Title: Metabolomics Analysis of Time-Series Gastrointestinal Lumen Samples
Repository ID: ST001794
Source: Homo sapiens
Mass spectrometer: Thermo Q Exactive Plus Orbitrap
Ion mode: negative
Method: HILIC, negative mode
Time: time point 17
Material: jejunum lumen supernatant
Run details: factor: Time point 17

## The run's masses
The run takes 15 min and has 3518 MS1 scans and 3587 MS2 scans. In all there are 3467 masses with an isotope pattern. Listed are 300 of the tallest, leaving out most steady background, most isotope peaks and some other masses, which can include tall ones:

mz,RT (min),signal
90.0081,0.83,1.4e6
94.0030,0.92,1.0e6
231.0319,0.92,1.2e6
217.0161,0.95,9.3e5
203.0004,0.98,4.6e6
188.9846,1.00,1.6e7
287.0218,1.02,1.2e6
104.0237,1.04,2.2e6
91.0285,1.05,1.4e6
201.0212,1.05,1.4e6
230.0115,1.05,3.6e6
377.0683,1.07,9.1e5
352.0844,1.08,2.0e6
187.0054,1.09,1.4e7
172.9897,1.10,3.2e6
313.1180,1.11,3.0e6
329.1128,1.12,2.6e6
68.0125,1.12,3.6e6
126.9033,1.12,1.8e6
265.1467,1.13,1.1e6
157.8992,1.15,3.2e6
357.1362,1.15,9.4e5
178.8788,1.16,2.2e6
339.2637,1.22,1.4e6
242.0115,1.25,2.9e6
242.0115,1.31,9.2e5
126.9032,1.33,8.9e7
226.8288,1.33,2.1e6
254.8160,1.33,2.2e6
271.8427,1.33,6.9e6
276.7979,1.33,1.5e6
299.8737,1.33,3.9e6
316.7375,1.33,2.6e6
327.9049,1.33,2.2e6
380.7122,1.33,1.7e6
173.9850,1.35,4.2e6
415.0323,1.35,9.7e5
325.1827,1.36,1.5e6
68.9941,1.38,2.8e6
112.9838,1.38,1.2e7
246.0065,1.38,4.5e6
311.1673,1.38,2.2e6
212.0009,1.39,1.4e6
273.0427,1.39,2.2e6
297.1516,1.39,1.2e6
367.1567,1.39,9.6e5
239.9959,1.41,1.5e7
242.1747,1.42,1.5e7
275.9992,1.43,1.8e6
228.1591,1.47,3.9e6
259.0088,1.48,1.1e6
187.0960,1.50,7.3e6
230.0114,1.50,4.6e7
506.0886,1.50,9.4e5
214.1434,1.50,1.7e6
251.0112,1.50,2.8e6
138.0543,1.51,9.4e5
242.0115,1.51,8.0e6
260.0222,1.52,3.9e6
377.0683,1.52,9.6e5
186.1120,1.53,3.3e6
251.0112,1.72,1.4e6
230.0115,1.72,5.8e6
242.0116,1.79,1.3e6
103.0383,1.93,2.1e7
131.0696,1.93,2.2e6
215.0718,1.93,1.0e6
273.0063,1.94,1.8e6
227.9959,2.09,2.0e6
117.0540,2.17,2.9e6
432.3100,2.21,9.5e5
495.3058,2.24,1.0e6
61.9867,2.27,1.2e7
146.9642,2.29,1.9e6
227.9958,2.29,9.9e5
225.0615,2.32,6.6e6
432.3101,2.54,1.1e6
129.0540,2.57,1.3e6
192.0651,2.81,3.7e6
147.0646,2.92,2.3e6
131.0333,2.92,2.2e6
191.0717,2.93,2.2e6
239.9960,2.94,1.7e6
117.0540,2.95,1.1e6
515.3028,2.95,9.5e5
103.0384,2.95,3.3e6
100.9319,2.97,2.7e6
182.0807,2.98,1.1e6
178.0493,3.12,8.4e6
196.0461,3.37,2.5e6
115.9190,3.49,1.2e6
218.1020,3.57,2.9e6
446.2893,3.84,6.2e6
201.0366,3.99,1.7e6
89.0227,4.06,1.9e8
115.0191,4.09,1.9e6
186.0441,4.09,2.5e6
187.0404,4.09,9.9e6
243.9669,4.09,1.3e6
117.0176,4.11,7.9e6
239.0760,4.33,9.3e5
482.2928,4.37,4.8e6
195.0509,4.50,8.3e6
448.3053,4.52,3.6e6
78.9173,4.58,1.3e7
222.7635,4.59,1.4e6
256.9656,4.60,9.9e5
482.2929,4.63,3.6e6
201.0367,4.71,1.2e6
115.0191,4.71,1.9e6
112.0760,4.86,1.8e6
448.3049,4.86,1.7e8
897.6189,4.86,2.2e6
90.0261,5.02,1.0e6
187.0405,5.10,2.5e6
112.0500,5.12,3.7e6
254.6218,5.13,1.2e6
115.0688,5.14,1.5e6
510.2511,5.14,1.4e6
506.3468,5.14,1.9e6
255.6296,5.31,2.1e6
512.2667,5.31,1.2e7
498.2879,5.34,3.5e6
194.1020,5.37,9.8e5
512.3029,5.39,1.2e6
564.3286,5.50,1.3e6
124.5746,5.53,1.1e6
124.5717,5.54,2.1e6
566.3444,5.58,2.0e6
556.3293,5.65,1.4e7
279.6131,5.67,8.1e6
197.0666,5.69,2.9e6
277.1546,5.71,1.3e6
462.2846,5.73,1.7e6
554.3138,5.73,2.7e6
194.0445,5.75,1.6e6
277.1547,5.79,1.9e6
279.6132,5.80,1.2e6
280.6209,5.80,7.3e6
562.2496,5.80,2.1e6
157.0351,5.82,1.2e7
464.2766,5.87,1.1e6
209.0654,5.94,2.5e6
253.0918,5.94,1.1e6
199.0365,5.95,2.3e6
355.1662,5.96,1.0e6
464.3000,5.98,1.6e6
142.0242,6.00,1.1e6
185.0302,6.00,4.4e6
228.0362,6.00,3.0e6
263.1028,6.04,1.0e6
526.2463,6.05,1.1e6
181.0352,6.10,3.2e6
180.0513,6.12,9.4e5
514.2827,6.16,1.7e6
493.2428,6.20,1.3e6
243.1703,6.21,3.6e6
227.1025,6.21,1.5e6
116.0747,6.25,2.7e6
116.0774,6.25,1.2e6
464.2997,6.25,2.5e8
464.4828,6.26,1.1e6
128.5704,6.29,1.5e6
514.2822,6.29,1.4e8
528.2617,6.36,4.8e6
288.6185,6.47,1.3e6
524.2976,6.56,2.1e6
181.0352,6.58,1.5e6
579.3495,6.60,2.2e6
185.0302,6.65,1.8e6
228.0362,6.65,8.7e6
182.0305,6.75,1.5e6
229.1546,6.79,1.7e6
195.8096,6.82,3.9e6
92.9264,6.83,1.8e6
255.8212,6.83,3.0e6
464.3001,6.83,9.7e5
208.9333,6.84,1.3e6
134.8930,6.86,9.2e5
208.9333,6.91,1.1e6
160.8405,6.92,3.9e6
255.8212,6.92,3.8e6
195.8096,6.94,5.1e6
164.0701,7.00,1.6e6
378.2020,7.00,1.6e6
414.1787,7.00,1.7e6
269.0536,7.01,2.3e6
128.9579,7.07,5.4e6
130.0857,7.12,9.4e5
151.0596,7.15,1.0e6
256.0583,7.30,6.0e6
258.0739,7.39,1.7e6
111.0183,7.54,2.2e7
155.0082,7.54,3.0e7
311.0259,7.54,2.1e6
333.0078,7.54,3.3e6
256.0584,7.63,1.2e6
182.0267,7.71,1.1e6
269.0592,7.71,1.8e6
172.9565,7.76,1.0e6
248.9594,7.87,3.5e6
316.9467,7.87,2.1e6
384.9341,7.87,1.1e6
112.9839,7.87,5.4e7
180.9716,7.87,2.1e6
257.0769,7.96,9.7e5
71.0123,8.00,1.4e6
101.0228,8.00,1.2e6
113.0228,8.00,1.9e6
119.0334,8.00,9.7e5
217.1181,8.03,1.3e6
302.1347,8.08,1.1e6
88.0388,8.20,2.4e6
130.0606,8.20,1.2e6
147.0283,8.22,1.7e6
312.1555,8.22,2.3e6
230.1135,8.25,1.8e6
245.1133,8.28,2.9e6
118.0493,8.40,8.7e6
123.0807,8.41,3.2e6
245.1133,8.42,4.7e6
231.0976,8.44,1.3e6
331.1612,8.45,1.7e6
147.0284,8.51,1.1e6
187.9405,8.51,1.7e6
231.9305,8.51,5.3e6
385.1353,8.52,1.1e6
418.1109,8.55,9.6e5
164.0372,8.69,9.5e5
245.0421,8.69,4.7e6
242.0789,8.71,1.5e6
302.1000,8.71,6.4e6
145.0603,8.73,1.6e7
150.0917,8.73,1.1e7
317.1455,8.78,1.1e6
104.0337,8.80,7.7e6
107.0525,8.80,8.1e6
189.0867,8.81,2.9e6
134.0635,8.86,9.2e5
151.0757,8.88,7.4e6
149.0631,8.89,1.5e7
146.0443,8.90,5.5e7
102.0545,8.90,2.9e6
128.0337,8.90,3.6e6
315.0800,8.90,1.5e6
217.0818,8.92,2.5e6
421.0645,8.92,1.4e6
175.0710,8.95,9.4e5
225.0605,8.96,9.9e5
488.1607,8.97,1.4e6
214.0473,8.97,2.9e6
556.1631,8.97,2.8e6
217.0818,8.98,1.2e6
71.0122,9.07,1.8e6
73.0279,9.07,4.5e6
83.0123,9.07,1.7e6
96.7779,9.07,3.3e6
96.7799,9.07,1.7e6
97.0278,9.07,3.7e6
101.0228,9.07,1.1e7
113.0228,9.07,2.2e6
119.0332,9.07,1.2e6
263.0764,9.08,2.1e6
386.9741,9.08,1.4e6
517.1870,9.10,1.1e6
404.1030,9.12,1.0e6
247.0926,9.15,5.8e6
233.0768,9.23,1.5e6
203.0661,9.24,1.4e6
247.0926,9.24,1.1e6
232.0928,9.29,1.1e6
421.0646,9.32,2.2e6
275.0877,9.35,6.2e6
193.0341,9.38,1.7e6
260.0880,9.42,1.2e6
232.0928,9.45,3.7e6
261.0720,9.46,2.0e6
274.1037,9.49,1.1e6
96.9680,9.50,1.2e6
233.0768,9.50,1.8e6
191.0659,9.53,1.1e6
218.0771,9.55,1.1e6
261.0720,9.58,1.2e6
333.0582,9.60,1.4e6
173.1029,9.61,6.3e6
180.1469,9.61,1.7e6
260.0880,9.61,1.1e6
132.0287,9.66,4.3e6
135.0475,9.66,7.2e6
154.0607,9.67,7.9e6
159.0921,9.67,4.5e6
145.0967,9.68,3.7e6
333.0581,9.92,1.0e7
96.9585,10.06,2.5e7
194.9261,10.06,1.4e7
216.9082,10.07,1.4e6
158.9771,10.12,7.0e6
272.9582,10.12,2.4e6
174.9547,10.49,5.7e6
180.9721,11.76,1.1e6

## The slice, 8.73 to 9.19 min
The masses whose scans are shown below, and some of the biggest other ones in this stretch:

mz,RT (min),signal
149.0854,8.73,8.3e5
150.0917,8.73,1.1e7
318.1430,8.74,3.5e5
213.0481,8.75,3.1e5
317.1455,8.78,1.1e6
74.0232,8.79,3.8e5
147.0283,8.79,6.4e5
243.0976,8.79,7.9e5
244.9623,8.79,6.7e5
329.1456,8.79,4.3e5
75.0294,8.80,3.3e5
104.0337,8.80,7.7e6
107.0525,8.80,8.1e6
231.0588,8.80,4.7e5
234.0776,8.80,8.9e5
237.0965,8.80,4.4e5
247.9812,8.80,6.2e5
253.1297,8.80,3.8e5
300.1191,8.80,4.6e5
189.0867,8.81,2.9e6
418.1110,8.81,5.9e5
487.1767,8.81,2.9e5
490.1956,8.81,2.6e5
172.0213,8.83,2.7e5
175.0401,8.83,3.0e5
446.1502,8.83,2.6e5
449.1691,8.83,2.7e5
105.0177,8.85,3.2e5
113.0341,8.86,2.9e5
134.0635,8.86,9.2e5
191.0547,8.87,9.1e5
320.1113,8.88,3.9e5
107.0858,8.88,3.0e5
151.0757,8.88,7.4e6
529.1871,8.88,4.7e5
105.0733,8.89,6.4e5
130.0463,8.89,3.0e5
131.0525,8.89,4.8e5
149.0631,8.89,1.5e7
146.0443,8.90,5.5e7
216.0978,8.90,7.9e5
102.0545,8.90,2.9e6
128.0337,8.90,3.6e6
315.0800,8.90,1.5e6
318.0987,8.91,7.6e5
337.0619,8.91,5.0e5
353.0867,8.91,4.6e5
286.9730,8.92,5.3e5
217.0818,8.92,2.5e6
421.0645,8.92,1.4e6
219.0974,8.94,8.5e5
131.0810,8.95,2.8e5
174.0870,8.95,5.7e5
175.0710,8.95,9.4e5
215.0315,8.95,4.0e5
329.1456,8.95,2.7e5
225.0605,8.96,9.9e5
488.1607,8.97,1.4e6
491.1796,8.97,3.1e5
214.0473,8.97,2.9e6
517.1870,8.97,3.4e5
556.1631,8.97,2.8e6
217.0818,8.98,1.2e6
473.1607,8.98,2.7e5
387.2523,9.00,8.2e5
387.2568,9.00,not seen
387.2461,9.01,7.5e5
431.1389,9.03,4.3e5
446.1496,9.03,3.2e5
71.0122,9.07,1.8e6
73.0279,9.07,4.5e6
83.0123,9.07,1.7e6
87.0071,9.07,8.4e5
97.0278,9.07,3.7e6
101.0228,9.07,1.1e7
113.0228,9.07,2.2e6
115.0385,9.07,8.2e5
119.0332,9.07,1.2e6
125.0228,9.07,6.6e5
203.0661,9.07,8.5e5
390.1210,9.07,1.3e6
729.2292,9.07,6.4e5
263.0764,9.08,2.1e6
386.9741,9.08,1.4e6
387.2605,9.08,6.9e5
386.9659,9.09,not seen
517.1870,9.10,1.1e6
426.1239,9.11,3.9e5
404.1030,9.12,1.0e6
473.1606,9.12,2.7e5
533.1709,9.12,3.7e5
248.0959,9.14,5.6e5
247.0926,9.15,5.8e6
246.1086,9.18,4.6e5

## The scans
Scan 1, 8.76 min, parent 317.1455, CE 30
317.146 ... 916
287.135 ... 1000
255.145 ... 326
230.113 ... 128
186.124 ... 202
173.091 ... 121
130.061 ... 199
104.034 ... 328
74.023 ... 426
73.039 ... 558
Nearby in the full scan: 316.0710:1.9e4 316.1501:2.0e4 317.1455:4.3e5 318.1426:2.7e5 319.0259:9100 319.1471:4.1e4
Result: Mass differences fit CH2O to 287.135. Small ions: 104.034 C3H6NO3-, 74.023 C2H4NO2-, 73.039 C2H5N2O-. Often a marker: 74.023 (glycinate); isomers are possible. Formula candidates: C12H21N4O6- 0.15. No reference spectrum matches.

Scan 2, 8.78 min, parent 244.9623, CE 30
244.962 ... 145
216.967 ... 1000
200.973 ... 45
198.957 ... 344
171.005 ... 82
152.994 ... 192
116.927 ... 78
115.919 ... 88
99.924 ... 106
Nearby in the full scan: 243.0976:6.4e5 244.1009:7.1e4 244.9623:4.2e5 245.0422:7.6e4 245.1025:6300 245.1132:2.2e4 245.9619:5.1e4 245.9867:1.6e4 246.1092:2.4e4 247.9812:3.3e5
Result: Likely inorganic or metal-containing ion. Confidence 0.80.

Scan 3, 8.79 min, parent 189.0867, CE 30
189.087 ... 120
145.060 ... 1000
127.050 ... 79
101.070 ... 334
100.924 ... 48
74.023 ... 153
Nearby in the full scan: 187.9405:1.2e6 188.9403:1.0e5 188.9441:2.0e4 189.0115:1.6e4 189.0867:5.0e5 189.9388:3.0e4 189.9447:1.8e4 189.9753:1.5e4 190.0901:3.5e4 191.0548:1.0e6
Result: [M-H]- of C7H14N2O4; a weak lead is alanyl-threonine, CC(N)C(=O)NC(C(=O)O)C(C)O or something close to it. Confidence 0.68. Class: Carboxylic acids and derivatives.
Peaks: 189.087 C7H13N2O4- precursor; 145.060 C5H9N2O3-; 127.050 C5H7N2O2-; 101.070 C4H9N2O-; 74.023 C2H4NO2-

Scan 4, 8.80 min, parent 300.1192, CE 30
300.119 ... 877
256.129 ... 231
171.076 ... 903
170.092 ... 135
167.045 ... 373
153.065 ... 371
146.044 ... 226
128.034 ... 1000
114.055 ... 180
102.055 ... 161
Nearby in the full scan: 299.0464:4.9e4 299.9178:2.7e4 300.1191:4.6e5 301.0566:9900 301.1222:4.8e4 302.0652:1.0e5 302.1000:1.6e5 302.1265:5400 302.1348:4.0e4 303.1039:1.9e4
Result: Likely formula C12H19N3O6 ([M-H]-, ion C12H18N3O6-). Confidence 0.76. Class: Carboxylic acids and derivatives.
Peaks: 300.119 C12H18N3O6- precursor; 256.129 C11H18N3O4-; 171.076 C7H11N2O3-; 170.092 C7H12N3O2-; 167.045 C7H7N2O3-; 153.065 C7H9N2O2-; 146.044 C5H8NO4-; 128.034 C5H6NO3-; 114.055 C5H8NO2-; 102.055 C4H8NO2-
Structure candidates for C12H19N3O6 [M-H]-, most likely first: 0.32 Glypromate, NCC(=O)N1CCCC1C(=O)NC(CCC(=O)O)C(=O)O; 0.04 Glu-Pro-Gly, NC(CCC(=O)O)C(=O)N1CCCC1C(=O)NCC(=O)O; 0.64 something else

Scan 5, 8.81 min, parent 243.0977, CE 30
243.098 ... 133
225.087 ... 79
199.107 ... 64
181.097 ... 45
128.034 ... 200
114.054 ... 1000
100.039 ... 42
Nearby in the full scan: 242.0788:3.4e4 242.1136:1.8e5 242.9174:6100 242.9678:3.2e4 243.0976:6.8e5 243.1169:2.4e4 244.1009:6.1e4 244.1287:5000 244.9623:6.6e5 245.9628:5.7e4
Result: Ion formula C10H15N2O5-; adduct and structure open. Confidence 1.00. Class: Carboxylic acids and derivatives.
Peaks: 243.098 C10H15N2O5- precursor; 225.087 C10H13N2O4-; 199.107 C9H15N2O3-; 181.097 C9H13N2O2-; 128.034 C5H6NO3-; 114.054 C5H8NO2-; 100.039 C4H6NO2-

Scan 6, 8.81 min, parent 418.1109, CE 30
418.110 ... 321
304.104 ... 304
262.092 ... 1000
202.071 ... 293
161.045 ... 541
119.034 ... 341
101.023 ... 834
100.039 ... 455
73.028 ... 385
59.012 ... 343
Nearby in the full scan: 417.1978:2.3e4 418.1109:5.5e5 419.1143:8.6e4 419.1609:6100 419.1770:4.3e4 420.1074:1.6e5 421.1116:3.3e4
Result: Likely formula C14H25NO11 ([M+Cl]-, ion C14H25ClNO11-). Confidence 0.94. Class: Organooxygen compounds.
Peaks: 418.110 C14H25ClNO11- precursor; 262.092 C10H16NO7-; 202.071 C8H12NO5-; 161.045 C6H9O5-; 119.034 C4H7O4-; 101.023 C4H5O3-; 100.039 C4H6NO2-; 73.028 C3H5O2-; 59.012 C2H3O2-
Structure candidates for C14H25NO11 [M+Cl]-, most likely first: 0.20 beta-GalNAc-(1->4)-Gal, CC(=O)NC1C(OC2C(CO)OC(O)C(O)C2O)OC(CO)C(O)C1O; 0.16 beta-GlcpNAc-(1->6)-Galp, CC(=O)NC1C(OCC2OC(O)C(O)C(O)C2O)OC(CO)C(O)C1O; 0.06 beta-GalpNAc-(1->2)-Galp, CC(=O)NC1C(OC2C(O)OC(CO)C(O)C2O)OC(CO)C(O)C1O; 0.03 CC(=O)NC1C(OC(C(O)CO)C(O)C(O)C=O)OC(CO)C(O)C1O; 0.55 something else

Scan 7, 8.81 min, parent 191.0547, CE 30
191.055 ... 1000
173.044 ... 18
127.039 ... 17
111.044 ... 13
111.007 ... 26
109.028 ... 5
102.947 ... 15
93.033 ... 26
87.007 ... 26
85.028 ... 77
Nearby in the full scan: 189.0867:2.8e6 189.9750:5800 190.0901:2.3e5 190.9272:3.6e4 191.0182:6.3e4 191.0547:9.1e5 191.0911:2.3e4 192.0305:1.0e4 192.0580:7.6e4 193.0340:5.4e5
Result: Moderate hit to Quinic acid, O=C(O)C1(O)CC(O)C(O)C(O)C1; C7H12O6 as [M-H]-. The formula is firmer than the structure. Compound class: Organic oxygen compounds / Organooxygen compounds.
Peaks: 191.055 C7H11O6- precursor; 173.044 C7H9O5-; 127.039 C6H7O3-; 111.044 C6H7O2-; 109.028 C6H5O2-; 93.033 C6H5O-; 87.007 C3H3O3-; 85.028 C4H5O2-

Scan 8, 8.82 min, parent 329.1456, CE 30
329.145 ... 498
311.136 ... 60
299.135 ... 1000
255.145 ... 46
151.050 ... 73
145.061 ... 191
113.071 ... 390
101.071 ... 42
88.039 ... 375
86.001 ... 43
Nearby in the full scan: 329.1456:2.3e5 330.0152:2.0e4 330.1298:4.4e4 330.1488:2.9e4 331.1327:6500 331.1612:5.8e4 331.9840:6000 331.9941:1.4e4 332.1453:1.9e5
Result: Small ions: 88.039 C3H6NO2-. Formula candidates: C13H21N4O6- 0.40. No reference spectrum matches.

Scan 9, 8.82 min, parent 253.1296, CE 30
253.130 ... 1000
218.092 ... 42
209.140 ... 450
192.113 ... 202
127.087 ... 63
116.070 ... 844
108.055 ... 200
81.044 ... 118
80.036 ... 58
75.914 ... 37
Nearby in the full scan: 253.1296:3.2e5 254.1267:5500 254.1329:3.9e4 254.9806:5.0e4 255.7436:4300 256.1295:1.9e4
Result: [M-H]- of C11H18N4O3; a weak lead is histidyl-dl-valine, CC(C)C(NC(=O)C(N)Cc1cnc[nH]1)C(=O)O or something close to it. Confidence 0.66. Class: Carboxylic acids and derivatives.
Peaks: 253.130 C11H17N4O3- precursor; 218.092 C11H12N3O2-; 209.140 C10H17N4O-; 192.113 C10H14N3O-; 127.087 C6H11N2O-; 116.070 C5H10NO2-; 108.055 C5H6N3-; 81.044 C4H5N2-
Structure candidates for C11H18N4O3 [M-H]-, most likely first: 0.26 histidyl-dl-valine, CC(C)C(NC(=O)C(N)Cc1cnc[nH]1)C(=O)O; 0.74 something else

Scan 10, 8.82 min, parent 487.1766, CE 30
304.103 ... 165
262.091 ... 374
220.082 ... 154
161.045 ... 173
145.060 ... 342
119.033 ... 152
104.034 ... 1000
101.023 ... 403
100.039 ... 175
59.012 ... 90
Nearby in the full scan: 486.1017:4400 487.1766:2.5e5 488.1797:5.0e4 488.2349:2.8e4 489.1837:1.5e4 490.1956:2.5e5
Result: Small ions: 104.034 C3H6NO3-, 100.039 C4H6NO2-, 59.012 C2H3O2-. No confident formula. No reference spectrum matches.

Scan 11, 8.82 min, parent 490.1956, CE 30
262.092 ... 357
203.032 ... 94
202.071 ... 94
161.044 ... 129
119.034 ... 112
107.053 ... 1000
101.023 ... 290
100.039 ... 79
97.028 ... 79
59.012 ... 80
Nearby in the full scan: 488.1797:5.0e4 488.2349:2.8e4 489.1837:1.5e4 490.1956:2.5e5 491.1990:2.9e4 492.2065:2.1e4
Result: Small ions: 59.012 C2H3O2-. Formula candidates: C18H36NO12S- 0.08. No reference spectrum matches.

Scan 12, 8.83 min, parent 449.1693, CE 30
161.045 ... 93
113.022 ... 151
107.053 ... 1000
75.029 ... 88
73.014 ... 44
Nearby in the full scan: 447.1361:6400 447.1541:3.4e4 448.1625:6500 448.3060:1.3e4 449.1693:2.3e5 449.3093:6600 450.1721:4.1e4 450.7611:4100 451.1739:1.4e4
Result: Formula candidates: C17H29N4O8S- 0.18. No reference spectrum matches.

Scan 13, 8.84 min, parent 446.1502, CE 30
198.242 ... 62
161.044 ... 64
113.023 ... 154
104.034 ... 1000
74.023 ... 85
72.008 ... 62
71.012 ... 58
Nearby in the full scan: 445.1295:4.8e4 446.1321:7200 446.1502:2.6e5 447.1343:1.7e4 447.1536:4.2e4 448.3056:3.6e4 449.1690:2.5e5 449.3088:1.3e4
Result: Best ion formula, uncertain: C15H28NO14-. Confidence 0.50.
Peaks: 161.044 C6H9O5-; 113.023 C5H5O3-; 104.034 C3H6NO3-; 74.023 C2H4NO2-; 72.008 C2H2NO2-; 71.012 C3H3O2-

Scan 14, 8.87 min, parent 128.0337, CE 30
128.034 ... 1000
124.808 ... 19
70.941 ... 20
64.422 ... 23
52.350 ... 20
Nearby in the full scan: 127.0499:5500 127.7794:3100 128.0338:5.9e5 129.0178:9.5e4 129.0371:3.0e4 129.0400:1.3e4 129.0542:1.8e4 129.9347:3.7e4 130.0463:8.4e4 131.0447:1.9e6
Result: Ion formula C5H6NO3-; adduct and structure open. Another ion of the same compound would help confirm this.

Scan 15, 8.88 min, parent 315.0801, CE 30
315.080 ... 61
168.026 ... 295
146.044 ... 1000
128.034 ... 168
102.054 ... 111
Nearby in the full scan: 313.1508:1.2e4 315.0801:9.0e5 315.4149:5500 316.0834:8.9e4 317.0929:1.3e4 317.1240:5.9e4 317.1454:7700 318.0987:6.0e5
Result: Ion formula C10H14F3N2O6-; adduct and structure open. Another ion of the same compound would help confirm this. Confidence 0.91.
Peaks: 315.080 C10H14F3N2O6- precursor; 146.044 C5H8NO4-; 102.054 C4H8NO2-

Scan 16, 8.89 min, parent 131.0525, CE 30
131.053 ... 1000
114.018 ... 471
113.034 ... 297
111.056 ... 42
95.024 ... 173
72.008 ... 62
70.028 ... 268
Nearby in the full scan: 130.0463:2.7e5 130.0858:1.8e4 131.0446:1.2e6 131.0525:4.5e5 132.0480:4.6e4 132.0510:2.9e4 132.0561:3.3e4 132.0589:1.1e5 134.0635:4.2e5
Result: Best ion formula, uncertain: C6H11OS-. Another ion of the same compound would help confirm this. Some main peaks are unassigned, so the spectrum may be mixed. The spectrum may be mixed.

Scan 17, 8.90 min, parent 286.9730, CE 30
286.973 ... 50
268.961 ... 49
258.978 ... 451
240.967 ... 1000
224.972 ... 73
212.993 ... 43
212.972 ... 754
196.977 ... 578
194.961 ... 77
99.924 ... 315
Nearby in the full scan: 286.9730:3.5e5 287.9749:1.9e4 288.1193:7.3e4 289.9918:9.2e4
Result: Likely inorganic or metal-containing ion. Confidence 0.80.

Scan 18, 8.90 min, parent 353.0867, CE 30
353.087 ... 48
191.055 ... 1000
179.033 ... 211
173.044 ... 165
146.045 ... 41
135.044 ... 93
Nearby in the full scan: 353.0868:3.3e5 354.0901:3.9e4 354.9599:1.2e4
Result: Chlorogenic Acid, C16H18O9, [M-H]-, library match (level 2). SMILES O=C(C=Cc1ccc(O)c(O)c1)OC1CC(O)(C(=O)O)CC(O)C1O. (Organooxygen compounds).
Peaks: 353.087 C16H17O9- precursor; 191.055 C7H11O6- quinate; 179.033 C9H7O4- caffeate; 173.044 C7H9O5-; 135.044 C8H7O2-

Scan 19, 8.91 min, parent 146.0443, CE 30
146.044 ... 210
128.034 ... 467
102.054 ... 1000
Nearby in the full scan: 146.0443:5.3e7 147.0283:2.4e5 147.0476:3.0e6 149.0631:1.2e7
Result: [M-H]- of C5H9NO4: glutamic acid, NC(CCC(=O)O)C(=O)O. Confidence 0.96. Class: Carboxylic acids and derivatives.
Peaks: 146.044 C5H8NO4- precursor; 128.034 C5H6NO3-; 102.054 C4H8NO2-
Structure candidates for C5H9NO4 [M-H]-, most likely first: 0.96 glutamic acid, NC(CCC(=O)O)C(=O)O; 0.04 something else

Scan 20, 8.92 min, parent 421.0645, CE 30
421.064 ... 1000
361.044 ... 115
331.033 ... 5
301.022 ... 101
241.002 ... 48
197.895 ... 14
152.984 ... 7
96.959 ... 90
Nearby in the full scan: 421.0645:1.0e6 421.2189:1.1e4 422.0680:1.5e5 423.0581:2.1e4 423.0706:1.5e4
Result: Ion formula C12H21O14S-; adduct and structure open. Confidence 0.97.
Peaks: 421.064 C12H21O14S- precursor; 361.044 C10H17O12S-; 331.033 C9H15O11S-; 301.022 C8H13O10S-; 241.002 C6H9O8S-; 152.984 C3H5O5S-; 96.959 HO4S-

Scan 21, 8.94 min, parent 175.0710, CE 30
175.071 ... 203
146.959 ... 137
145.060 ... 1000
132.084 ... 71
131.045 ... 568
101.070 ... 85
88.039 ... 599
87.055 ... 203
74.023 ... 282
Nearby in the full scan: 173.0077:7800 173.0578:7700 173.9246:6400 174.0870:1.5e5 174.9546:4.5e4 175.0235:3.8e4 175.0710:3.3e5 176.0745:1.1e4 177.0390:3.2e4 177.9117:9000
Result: Likely formula C6H12N2O4 ([M-H]-, ion C6H11N2O4-). Confidence 0.99. Class: Carboxylic acids and derivatives.
Peaks: 175.071 C6H11N2O4- precursor; 145.060 C5H9N2O3-; 131.045 C4H7N2O3-; 101.070 C4H9N2O-; 88.039 C3H6NO2-; 87.055 C3H7N2O-; 74.023 C2H4NO2-
Structure candidates for C6H12N2O4 [M-H]-, most likely first: 0.43 H-Thr-Gly-OH, CC(O)C(N)C(=O)NCC(=O)O; 0.07 H-ser-ala-oh, CC(NC(=O)C(N)CO)C(=O)O; 0.06 Glycyl-dl-threonine, CC(O)C(NC(=O)CN)C(=O)O; 0.44 something else

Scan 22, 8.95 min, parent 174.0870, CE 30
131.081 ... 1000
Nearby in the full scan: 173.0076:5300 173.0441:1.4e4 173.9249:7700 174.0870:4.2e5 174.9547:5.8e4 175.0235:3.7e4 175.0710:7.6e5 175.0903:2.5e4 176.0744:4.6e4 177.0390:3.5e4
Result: Likely formula C6H13N3O3 ([M-H]-, ion C6H12N3O3-). This scan alone may not settle the call. Confidence 0.85.
Peaks: 131.081 C5H11N2O2-
Structure candidates for C6H13N3O3 [M-H]-, most likely first: 0.28 Citrulline, NC(=O)NCCCC(N)C(=O)O; 0.03 5-amino-2-(carbamoylamino)pentanoic acid, NCCCC(NC(N)=O)C(=O)O; 0.69 something else

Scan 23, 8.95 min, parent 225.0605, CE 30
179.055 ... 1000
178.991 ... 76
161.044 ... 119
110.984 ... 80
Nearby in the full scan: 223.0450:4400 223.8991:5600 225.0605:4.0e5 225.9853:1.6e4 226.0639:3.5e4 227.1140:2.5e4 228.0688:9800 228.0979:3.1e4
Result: Ion formula C7H13O8-; adduct and structure open. Confidence 0.97.
Peaks: 179.055 C6H11O6-; 161.044 C6H9O5-

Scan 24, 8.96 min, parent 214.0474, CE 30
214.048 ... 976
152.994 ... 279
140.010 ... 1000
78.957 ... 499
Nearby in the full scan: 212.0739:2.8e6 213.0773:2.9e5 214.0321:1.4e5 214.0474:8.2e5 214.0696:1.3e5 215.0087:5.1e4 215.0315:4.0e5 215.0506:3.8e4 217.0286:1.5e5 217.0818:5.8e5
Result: Ion formula C5H13NO6P-; adduct and structure open. Confidence 1.00. Class: Glycerophospholipids.
Peaks: 214.048 C5H13NO6P- precursor; 152.994 C3H6O5P-; 140.010 C2H7NO4P-; 78.957 O3P-

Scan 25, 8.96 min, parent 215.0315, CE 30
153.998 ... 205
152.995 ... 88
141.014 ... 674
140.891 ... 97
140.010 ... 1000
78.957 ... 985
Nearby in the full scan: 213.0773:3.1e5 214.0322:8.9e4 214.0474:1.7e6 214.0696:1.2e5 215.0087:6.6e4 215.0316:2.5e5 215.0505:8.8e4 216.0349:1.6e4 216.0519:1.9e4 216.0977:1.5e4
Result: Best ion formula, uncertain: C5H12O7P-.

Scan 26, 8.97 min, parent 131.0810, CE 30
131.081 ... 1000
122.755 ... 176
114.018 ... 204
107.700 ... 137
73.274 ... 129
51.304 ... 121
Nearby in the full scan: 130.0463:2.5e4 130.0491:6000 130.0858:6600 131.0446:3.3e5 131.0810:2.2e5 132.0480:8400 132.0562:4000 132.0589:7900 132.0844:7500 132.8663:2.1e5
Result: Elutes with scan 22, whose fragments include this mass, so it may be a piece formed before the scan. Going by this scan only: Best ion formula, uncertain: C5H11N2O2-. This scan alone may not settle the call. The spectrum may be mixed.

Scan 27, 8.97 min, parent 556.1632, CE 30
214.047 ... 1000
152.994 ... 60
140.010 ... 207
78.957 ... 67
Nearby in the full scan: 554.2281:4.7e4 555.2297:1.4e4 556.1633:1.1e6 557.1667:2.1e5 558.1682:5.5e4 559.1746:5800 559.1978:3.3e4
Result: Formula candidates: C17H35NO17P- 0.24. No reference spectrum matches.

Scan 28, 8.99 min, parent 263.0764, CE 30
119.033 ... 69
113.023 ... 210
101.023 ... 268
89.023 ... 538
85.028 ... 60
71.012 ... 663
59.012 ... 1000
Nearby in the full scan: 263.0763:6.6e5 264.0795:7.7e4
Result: Likely formula C10H16O8 ([M-H]-, ion C10H15O8-). Confidence 0.87.
Peaks: 119.033 C4H7O4-; 113.023 C5H5O3-; 101.023 C4H5O3-; 89.023 C3H5O3-; 85.028 C4H5O2-; 71.012 C3H3O2-; 59.012 C2H3O2-
Structure candidates for C10H16O8 [M-H]-, most likely first: 0.17 Kinsenoside, O=C1CC(OC2OC(CO)C(O)C(O)C2O)CO1; 0.83 something else

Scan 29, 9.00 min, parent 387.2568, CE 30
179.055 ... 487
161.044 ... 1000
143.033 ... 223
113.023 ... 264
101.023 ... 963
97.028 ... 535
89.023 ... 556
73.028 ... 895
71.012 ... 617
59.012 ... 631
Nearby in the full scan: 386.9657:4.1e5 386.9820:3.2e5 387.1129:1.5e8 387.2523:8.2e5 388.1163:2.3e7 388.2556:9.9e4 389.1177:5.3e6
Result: Small ions: 89.023 C3H5O3-, 73.028 C3H5O2-, 71.012 C3H3O2-, 59.012 C2H3O2-. Often a marker: 89.023 (lactate); isomers are possible. No confident formula. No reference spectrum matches.

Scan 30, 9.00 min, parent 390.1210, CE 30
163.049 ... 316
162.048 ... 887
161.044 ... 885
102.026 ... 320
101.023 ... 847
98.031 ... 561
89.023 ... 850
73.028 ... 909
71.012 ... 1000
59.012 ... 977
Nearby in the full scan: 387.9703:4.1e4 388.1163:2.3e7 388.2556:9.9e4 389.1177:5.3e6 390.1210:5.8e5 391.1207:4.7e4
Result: Small ions: 89.023 C3H5O3-, 73.028 C3H5O2-, 71.012 C3H3O2-, 59.012 C2H3O2-. Often a marker: 89.023 (lactate); isomers are possible. No confident formula. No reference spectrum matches.

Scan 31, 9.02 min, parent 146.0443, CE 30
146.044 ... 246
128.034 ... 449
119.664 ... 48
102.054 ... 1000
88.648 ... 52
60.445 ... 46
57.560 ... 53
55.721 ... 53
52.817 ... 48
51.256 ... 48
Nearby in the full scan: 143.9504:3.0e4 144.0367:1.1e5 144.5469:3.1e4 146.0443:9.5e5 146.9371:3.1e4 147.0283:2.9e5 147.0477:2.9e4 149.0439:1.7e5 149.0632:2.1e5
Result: [M-H]- of C5H9NO4: glutamic acid, NC(CCC(=O)O)C(=O)O. Confidence 0.96. Class: Carboxylic acids and derivatives.
Peaks: 146.044 C5H8NO4- precursor; 128.034 C5H6NO3-; 102.054 C4H8NO2-
Structure candidates for C5H9NO4 [M-H]-, most likely first: 0.96 glutamic acid, NC(CCC(=O)O)C(=O)O; 0.04 something else

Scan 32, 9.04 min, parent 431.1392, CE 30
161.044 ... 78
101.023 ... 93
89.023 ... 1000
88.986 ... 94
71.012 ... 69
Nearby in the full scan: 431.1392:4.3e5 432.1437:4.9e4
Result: Likely formula C13H24O12 ([M+CH3COO]-, ion C15H27O14-). Another ion of the same compound would help confirm this. Confidence 0.70.
Peaks: 161.044 C6H9O5-; 101.023 C4H5O3-; 89.023 C3H5O3-; 88.986 C2HO4-; 71.012 C3H3O2-

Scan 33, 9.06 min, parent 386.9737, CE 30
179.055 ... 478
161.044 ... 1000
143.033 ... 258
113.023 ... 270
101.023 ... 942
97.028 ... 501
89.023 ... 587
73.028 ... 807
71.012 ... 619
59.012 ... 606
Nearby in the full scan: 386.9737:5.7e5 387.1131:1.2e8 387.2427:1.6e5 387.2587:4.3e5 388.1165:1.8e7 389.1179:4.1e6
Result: Small ions: 89.023 C3H5O3-, 73.028 C3H5O2-, 71.012 C3H3O2-, 59.012 C2H3O2-. Often a marker: 89.023 (lactate); isomers are possible. No confident formula. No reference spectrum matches. The spectrum may be mixed.

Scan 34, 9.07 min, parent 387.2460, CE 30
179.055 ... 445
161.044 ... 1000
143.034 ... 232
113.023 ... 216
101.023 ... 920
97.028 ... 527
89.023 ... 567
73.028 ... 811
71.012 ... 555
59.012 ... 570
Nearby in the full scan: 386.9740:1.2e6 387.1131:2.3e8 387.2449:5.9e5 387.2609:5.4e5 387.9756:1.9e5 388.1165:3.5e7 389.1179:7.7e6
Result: Small ions: 89.023 C3H5O3-, 73.028 C3H5O2-, 71.012 C3H3O2-, 59.012 C2H3O2-. Often a marker: 89.023 (lactate); isomers are possible. No confident formula. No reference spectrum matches. The spectrum may be mixed.

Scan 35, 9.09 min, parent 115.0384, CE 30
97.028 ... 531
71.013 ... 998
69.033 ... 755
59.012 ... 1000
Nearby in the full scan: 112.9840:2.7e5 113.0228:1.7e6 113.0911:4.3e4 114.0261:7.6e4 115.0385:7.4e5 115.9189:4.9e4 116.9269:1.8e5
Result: Ion formula C5H7O3-; adduct and structure open. Confidence 0.99.
Peaks: 97.028 C5H5O2-; 71.013 C3H3O2-; 69.033 C4H5O-; 59.012 C2H3O2-

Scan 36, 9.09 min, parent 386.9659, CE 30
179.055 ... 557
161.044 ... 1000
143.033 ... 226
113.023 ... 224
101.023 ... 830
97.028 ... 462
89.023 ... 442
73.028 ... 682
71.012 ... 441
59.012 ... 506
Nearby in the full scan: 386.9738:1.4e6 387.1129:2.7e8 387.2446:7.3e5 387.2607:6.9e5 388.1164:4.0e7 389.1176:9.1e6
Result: Small ions: 89.023 C3H5O3-, 73.028 C3H5O2-, 71.012 C3H3O2-, 59.012 C2H3O2-. Often a marker: 89.023 (lactate); isomers are possible. No confident formula. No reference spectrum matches.

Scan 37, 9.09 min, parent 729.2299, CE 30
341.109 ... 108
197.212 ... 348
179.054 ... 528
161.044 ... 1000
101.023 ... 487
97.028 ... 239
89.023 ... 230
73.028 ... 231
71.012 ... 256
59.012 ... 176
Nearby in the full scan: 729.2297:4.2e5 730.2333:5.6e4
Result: Small ions: 89.023 C3H5O3-, 73.028 C3H5O2-, 71.012 C3H3O2-, 59.012 C2H3O2-. Often a marker: 89.023 (lactate); isomers are possible. No confident formula. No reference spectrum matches.

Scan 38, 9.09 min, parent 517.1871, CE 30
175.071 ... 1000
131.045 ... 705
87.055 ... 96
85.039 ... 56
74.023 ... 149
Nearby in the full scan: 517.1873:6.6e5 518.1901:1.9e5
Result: Small ions: 87.055 C3H7N2O-, 85.039 C3H5N2O-, 74.023 C2H4NO2-. No confident formula. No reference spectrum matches.

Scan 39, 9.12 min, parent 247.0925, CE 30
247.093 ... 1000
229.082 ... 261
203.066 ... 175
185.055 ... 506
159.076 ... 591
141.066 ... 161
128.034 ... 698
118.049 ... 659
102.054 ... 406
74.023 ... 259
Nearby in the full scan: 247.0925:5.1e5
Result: [M-H]- of C9H16N2O6; a weak lead is Thr-Glu, CC(O)C(N)C(=O)NC(CCC(=O)O)C(=O)O or something close to it. Confidence 0.66. Class: Carboxylic acids and derivatives.
Peaks: 247.093 C9H15N2O6- precursor; 229.082 C9H13N2O5-; 203.066 C7H11N2O5-; 185.055 C7H9N2O4-; 159.076 C6H11N2O3-; 141.066 C6H9N2O2-; 128.034 C5H6NO3-; 118.049 C4H8NO3-; 102.054 C4H8NO2-; 74.023 C2H4NO2-

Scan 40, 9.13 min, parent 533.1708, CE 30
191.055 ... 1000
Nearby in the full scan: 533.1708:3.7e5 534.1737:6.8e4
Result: Best ion formula, uncertain: C19H33O17-. Confidence 0.54.
Peaks: 191.055 C7H11O6-

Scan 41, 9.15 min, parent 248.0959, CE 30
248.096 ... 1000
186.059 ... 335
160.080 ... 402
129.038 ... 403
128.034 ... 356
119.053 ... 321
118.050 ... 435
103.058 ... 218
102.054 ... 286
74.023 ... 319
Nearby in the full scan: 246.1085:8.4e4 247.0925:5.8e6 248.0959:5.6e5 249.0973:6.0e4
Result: Ion formula C9H15N2O6-; adduct and structure open. The selected precursor is its M+1 isotope peak.

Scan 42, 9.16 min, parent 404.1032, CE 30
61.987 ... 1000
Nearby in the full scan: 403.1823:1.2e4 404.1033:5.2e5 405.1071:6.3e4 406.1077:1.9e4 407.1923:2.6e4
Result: Formula candidates: C12H22NO14- 0.27. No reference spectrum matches.

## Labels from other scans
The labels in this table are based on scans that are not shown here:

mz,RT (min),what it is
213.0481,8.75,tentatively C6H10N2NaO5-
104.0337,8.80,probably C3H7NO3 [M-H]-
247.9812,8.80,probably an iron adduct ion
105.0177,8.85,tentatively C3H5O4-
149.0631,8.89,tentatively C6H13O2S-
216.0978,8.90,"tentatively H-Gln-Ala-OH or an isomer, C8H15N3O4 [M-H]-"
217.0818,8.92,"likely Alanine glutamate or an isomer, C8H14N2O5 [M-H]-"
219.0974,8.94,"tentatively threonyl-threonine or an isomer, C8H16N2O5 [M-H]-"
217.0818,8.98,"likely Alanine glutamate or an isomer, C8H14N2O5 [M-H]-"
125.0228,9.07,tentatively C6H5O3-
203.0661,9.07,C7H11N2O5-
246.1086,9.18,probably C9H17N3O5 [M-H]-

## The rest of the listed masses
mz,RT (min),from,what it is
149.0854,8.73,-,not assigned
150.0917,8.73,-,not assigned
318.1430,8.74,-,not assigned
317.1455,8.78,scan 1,not assigned
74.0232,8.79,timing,probably an in-source fragment of the molecule that gives 189.0867 (tentatively alanyl-threonine or an isomer)
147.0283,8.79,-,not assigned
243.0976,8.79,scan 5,C10H15N2O5-
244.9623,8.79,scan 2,probably an inorganic or metal-containing ion
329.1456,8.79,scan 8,not assigned
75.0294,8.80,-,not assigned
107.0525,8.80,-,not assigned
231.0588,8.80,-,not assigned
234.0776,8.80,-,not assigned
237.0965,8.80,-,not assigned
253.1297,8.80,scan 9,"tentatively histidyl-dl-valine or an isomer, C11H18N4O3 [M-H]-"
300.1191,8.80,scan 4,probably C12H19N3O6 [M-H]-
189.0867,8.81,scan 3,"tentatively alanyl-threonine or an isomer, C7H14N2O4 [M-H]-"
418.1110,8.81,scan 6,probably C14H25NO11 [M+Cl]-
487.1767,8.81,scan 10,not assigned
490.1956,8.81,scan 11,not assigned
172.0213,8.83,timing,probably [M-H+HCOONa]- of the molecule that gives 104.0337 (C3H7NO3)
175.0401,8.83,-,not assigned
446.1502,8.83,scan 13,tentatively C15H28NO14-
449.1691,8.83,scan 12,not assigned
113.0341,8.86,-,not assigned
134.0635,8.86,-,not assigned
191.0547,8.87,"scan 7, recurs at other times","tentatively Quinic acid or an isomer, C7H12O6 [M-H]- (perhaps background, or a peak's tail)"
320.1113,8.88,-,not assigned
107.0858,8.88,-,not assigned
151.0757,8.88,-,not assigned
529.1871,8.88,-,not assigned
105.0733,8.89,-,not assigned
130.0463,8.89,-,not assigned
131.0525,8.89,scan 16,tentatively C6H11OS- (the spectrum may be mixed)
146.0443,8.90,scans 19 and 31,"glutamic acid, C5H9NO4 [M-H]-"
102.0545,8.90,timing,probably an in-source fragment of the molecule that gives 146.0443 (glutamic acid)
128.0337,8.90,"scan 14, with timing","C5H6NO3-, probably an in-source fragment of the molecule that gives 146.0443 (glutamic acid)"
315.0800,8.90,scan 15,probably C10H14F3N2O6-
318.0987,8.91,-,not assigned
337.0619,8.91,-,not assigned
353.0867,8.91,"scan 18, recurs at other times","putatively Chlorogenic Acid, C16H18O9 [M-H]- (perhaps background, or a peak's tail)"
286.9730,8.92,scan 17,probably an inorganic or metal-containing ion
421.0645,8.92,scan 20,C12H21O14S-
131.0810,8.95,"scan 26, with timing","C5H11N2O2-, probably an in-source fragment of the molecule that gives 174.0870 (C6H13N3O3)"
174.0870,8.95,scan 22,probably C6H13N3O3 [M-H]-
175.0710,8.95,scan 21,probably C6H12N2O4 [M-H]-
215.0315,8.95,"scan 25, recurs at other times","tentatively C5H12O7P- (perhaps background, or a peak's tail)"
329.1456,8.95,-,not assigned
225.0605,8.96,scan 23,C7H13O8-
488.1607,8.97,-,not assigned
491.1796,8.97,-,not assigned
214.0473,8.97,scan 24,C5H13NO6P-
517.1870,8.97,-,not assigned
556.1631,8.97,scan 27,not assigned
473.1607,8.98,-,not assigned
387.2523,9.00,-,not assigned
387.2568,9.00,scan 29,not assigned
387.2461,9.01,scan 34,not assigned
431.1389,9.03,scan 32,probably C13H24O12 [M+CH3COO]-
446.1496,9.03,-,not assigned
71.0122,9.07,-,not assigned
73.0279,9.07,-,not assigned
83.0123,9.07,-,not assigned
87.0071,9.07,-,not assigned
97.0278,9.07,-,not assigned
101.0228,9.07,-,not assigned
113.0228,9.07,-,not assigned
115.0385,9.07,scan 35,C5H7O3-
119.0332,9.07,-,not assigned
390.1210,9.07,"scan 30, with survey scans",probably an isotope peak of 387.1130
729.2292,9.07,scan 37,not assigned
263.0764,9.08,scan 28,probably C10H16O8 [M-H]-
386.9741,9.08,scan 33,not assigned
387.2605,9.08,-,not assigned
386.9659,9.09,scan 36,not assigned
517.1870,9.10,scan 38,not assigned
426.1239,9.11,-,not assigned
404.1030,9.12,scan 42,not assigned
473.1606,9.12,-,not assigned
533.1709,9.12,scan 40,tentatively C19H33O17-
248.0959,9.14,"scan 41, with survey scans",probably an isotope peak of 247.0926
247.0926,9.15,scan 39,"tentatively Thr-Glu or an isomer, C9H16N2O6 [M-H]-"

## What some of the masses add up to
- At 8.80 min, 2 masses probably come from one molecule, C3H7NO3: 104.0337 [M-H]- and 172.0213 [M-H+HCOONa]-.
- At 8.81 min, 2 masses probably come from one molecule, tentatively alanyl-threonine or an isomer (C7H14N2O4): 189.0867 [M-H]- and 74.0232 fragment.
- At 8.90 min, 3 masses probably come from one molecule, glutamic acid (C5H9NO4): 146.0443 [M-H]-, 102.0545 fragment and 128.0337 fragment.
- At 8.95 min, 2 masses probably come from one molecule, C6H13N3O3: 174.0870 [M-H]- and 131.0810 fragment.